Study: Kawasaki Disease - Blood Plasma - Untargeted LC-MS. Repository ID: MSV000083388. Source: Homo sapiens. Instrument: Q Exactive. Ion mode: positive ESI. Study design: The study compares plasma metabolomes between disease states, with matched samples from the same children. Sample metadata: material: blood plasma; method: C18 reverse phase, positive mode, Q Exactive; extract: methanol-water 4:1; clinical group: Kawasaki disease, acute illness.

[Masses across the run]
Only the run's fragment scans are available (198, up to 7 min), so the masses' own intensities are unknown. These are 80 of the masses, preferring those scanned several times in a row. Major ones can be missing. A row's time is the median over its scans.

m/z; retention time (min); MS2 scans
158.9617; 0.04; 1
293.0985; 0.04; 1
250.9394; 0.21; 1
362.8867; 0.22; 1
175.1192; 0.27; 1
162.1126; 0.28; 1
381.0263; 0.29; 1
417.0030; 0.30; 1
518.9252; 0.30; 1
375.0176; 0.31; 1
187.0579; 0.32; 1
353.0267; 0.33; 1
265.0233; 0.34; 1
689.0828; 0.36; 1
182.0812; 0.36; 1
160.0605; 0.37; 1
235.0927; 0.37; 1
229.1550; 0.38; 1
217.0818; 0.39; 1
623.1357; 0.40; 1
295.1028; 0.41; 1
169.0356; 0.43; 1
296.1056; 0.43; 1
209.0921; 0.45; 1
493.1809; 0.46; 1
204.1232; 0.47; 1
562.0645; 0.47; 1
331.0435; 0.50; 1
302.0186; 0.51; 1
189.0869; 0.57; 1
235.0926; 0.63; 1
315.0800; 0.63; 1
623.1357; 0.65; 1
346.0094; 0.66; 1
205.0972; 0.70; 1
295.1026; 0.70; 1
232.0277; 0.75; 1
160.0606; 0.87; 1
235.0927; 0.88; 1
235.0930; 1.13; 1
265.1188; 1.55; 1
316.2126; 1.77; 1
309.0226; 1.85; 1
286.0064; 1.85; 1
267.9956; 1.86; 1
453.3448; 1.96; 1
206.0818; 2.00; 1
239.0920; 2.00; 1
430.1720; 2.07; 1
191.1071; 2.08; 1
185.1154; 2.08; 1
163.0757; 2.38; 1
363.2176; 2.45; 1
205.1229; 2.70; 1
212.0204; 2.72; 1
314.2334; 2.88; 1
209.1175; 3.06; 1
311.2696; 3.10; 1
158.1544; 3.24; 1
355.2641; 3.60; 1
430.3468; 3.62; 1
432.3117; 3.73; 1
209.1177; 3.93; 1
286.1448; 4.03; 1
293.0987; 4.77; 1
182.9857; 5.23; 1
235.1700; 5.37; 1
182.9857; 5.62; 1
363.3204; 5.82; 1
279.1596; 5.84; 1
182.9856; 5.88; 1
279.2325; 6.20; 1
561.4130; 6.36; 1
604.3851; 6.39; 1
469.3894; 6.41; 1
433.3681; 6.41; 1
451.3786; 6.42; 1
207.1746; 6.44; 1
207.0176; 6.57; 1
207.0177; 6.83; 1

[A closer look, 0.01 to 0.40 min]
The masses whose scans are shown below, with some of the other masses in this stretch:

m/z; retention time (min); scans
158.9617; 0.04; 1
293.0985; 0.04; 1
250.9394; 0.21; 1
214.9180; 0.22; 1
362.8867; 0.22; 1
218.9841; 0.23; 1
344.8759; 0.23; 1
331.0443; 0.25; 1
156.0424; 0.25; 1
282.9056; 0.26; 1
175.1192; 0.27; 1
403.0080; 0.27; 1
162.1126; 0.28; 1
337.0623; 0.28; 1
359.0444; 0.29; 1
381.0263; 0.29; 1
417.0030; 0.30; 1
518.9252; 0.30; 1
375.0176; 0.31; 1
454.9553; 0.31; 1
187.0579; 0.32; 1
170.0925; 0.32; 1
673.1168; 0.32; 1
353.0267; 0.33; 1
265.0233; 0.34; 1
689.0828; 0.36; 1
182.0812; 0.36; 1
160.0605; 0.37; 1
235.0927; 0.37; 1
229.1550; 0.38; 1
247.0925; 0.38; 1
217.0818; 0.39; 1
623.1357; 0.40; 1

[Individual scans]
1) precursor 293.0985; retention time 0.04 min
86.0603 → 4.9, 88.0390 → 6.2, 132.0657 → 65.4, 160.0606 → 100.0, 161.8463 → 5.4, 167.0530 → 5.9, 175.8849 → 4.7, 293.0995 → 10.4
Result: Best structure, with high confidence: EDTA, O=C(O)CN(CCN(CC(=O)O)CC(=O)O)CC(=O)O (C10H16N2O8, [M+H]+). Class: Carboxylic acids and derivatives.
Peak assignments: 293.0995: C10H17N2O8+ (precursor); 160.0606: C6H10NO4+ (*CCN(CC(=O)O)CC(=O)O); 132.0657: C5H10NO3+; 88.0390: C3H6NO2+; 86.0603: C4H8NO+
Possible structures for C10H16N2O8 [M+H]+ (probability): EDTA, O=C(O)CN(CCN(CC(=O)O)CC(=O)O)CC(=O)O, p=0.91; not listed, p=0.09

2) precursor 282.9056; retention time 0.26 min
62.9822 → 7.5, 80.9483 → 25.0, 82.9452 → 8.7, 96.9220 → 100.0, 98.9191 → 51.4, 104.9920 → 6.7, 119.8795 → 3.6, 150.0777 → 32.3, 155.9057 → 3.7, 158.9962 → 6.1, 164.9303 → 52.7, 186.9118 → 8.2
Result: Reads as inorganic or metal-containing ion.

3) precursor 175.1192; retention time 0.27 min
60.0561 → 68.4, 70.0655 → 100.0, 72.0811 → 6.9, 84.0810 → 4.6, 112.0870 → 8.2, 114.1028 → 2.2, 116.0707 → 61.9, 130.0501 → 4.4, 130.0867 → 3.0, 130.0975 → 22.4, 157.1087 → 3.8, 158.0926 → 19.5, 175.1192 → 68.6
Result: [M+H]+, C6H14N4O2, N=C(N)NCCCC(N)C(=O)O, Arginine [level 2]. Belongs to Organic acids and derivatives / Carboxylic acids and derivatives.
Peak assignments: 175.1192: C6H15N4O2+ (precursor); 158.0926: C6H12N3O2+; 157.1087: C6H13N4O+; 130.0975: C5H12N3O+; 116.0707: C5H10NO2+ (*CCCC(N)C(=O)O); 114.1028: C5H12N3+; 112.0870: C5H10N3+; 72.0811: C4H10N+; 70.0655: C4H8N+

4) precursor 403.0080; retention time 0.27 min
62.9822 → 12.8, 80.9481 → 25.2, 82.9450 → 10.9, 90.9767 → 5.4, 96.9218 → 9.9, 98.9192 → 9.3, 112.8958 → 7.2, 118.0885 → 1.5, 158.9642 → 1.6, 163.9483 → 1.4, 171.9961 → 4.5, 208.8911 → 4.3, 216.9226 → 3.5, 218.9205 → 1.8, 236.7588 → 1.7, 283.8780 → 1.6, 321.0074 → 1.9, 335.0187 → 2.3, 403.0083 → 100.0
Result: Reads as inorganic or metal-containing ion.

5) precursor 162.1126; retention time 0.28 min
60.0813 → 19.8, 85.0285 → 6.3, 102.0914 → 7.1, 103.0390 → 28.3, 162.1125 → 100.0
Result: Ion formula C7H16NO3+; adduct and structure open.
Peak assignments: 162.1125: C7H16NO3+ (precursor); 103.0390: C4H7O3+; 102.0914: C5H12NO+; 85.0285: C4H5O2+; 60.0813: C3H10N+

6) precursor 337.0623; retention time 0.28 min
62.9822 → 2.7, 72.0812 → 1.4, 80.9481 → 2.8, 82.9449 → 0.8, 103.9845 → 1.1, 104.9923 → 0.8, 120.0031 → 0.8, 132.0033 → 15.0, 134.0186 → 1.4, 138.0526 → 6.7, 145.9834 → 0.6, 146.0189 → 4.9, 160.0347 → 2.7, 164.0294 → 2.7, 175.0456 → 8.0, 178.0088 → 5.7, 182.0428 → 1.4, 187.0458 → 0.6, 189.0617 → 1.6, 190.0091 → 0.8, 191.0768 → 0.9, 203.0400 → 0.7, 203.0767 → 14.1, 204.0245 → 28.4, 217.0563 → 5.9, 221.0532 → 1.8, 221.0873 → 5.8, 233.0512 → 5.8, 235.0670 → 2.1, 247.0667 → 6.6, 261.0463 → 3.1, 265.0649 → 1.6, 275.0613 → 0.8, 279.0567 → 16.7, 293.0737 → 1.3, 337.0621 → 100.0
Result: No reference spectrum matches. Formula candidates: C9H13N4O10+ 0.09. By mass alone: 72.0812 C4H10N+.

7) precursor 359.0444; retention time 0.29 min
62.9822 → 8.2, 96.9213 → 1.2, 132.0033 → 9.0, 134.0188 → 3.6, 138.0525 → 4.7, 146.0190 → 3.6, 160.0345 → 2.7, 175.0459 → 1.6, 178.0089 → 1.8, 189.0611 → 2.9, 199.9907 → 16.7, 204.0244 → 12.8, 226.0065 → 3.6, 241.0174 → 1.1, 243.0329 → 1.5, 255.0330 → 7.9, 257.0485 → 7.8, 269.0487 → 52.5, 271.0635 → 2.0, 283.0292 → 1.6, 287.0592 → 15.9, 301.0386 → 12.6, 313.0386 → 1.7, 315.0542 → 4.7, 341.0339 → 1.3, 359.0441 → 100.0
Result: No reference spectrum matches. Formula candidates: C15H11N4O5S+ 0.11.

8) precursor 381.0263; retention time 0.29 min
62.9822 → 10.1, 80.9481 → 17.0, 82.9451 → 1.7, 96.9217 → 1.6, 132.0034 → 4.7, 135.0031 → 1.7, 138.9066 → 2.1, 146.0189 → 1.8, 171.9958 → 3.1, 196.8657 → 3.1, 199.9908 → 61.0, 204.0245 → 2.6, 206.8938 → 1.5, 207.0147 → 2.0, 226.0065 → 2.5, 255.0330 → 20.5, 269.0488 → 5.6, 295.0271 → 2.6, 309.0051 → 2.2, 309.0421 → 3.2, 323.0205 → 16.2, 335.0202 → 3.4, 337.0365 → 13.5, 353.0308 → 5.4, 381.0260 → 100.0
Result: Tentative composition C14H10ClF4N2O4+.
Peak assignments: 381.0260: C14H10ClF4N2O4+ (precursor); 353.0308: C13H10ClF4N2O3+; 337.0365: C13H10ClF4N2O2+; 335.0202: C13H8ClF4N2O2+; 323.0205: C12H8ClF4N2O2+; 309.0421: C12H10ClF4N2O+; 255.0330: C11H9ClFN2O2+; 226.0065: C10H6ClFNO2+
Possible structures for C14H9ClF4N2O4 [M+H]+ (probability): flufenpyr, Cc1c(C(F)(F)F)cnn(-c2cc(OCC(=O)O)c(Cl)cc2F)c1=O, p=0.23; not listed, p=0.77

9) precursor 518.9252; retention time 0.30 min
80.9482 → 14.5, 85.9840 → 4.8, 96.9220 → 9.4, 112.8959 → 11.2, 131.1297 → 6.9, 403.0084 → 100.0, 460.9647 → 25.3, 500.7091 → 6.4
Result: Reads as inorganic or metal-containing ion.

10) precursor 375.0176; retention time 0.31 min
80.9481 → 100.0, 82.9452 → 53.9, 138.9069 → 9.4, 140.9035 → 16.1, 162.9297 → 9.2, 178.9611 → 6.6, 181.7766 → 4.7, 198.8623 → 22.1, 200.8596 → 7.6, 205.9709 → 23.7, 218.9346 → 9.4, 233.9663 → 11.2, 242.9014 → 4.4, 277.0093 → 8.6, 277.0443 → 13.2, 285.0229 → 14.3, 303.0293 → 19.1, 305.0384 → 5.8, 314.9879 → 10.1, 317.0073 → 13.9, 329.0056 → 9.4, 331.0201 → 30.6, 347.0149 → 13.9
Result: Reads as inorganic or metal-containing ion.

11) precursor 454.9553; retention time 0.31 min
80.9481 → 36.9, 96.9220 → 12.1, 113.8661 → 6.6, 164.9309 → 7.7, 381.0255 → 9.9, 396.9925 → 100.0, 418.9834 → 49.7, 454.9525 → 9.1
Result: Reads as inorganic or metal-containing ion.

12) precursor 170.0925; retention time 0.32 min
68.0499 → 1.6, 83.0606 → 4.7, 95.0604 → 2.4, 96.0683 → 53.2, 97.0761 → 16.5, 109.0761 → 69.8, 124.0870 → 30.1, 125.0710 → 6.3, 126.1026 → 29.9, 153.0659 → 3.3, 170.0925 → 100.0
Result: Neutral formula C7H11N3O2 ([M+H]+); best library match 3-methylhistidine, SMILES c1ncn(C)c1CC(N)C(=O)O. The isomer 1-Methyl-L-histidine (Cn1cnc(CC(N)C(=O)O)c1) fits about as well. Class: Organic acids and derivatives / Carboxylic acids and derivatives.
Peak assignments: 170.0925: C7H12N3O2+ (precursor); 153.0659: C7H9N2O2+; 126.1026: C6H12N3+; 125.0710: C6H9N2O+; 124.0870: C6H10N3+; 109.0761: C6H9N2+; 97.0761: C5H9N2+; 95.0604: C5H7N2+; 83.0606: C4H7N2+; 68.0499: C4H6N+

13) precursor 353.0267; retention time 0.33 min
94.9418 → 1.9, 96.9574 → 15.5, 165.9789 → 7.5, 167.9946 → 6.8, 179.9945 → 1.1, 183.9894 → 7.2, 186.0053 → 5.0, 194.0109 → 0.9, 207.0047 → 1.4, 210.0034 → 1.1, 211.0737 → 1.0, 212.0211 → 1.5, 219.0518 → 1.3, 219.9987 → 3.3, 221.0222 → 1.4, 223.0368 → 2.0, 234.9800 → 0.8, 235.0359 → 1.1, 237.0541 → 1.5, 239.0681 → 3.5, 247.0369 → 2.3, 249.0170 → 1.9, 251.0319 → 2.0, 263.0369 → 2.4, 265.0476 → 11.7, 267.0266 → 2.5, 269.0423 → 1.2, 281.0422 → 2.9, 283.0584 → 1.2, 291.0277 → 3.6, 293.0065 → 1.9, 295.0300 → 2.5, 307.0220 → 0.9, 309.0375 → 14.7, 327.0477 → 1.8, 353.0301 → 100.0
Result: Likely calcium adduct ion: CaC10H14N2O8Na+.

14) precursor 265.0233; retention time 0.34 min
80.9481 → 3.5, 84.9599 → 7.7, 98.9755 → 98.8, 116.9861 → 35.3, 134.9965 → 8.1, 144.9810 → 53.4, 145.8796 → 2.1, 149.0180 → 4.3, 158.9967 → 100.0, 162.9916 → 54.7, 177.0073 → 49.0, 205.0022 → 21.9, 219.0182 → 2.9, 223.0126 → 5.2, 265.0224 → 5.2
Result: Likely calcium adduct ion: CaC7H13O8+.

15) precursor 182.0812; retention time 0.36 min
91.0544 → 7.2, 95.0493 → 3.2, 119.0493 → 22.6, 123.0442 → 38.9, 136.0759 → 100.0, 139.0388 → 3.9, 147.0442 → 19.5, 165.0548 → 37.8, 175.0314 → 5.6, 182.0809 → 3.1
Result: [M+H]+, C9H11NO3, NC(Cc1ccc(O)cc1)C(=O)O, Tyrosine [level 2]. Class: Organic acids and derivatives > Carboxylic acids and derivatives.
Peak assignments: 182.0809: C9H12NO3+ (precursor); 165.0548: C9H9O3+; 147.0442: C9H7O2+; 136.0759: C8H10NO+; 123.0442: C7H7O2+; 119.0493: C8H7O+; 95.0493: C6H7O+; 91.0544: C7H7+

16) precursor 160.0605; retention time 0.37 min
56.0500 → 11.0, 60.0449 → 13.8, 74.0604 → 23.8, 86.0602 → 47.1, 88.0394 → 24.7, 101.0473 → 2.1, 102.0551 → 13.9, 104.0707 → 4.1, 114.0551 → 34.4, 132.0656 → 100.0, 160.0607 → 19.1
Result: Ion formula C6H10NO4+; adduct and structure open. Class: Carboxylic acids and derivatives.
Peak assignments: 160.0607: C6H10NO4+ (precursor); 132.0656: C5H10NO3+; 114.0551: C5H8NO2+; 104.0707: C4H10NO2+; 102.0551: C4H8NO2+; 88.0394: C3H6NO2+; 86.0602: C4H8NO+; 74.0604: C3H8NO+; 60.0449: C2H6NO+; 56.0500: C3H6N+

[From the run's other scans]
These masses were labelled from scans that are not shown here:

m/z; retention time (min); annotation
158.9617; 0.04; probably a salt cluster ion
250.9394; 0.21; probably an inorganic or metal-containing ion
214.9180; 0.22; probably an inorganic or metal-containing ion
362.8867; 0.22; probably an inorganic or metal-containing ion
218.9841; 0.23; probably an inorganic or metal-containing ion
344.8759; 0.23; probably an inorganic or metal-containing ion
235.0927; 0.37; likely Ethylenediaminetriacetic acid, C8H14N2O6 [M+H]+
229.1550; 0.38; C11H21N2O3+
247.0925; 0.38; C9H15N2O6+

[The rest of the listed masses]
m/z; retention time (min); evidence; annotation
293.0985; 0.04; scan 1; EDTA, C10H16N2O8 [M+H]+, usually a lab contaminant
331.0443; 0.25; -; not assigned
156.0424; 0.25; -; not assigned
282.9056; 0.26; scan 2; probably an inorganic or metal-containing ion
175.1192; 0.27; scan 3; putatively Arginine, C6H14N4O2 [M+H]+
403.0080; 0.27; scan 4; probably an inorganic or metal-containing ion
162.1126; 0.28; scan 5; C7H16NO3+
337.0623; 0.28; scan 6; not assigned
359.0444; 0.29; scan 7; not assigned
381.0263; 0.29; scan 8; tentatively C14H10ClF4N2O4+
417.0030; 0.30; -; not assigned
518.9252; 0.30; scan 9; probably an inorganic or metal-containing ion
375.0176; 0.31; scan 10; probably an inorganic or metal-containing ion
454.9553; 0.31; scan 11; probably an inorganic or metal-containing ion
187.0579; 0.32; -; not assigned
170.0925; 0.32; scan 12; putatively 3-methylhistidine or an isomer, C7H11N3O2 [M+H]+
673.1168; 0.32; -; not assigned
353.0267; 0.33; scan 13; probably a calcium adduct ion
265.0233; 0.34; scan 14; probably a calcium adduct ion
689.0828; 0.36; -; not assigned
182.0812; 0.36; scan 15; putatively Tyrosine, C9H11NO3 [M+H]+
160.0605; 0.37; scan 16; C6H10NO4+
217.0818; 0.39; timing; probably [M+H-H2O]+ of the molecule that gives 235.0927 (likely Ethylenediaminetriacetic acid)
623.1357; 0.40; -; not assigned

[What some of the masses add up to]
- At 0.37 min, 2 masses probably come from one molecule, likely Ethylenediaminetriacetic acid (C8H14N2O6): 235.0927 [M+H]+ and 217.0818 [M+H-H2O]+.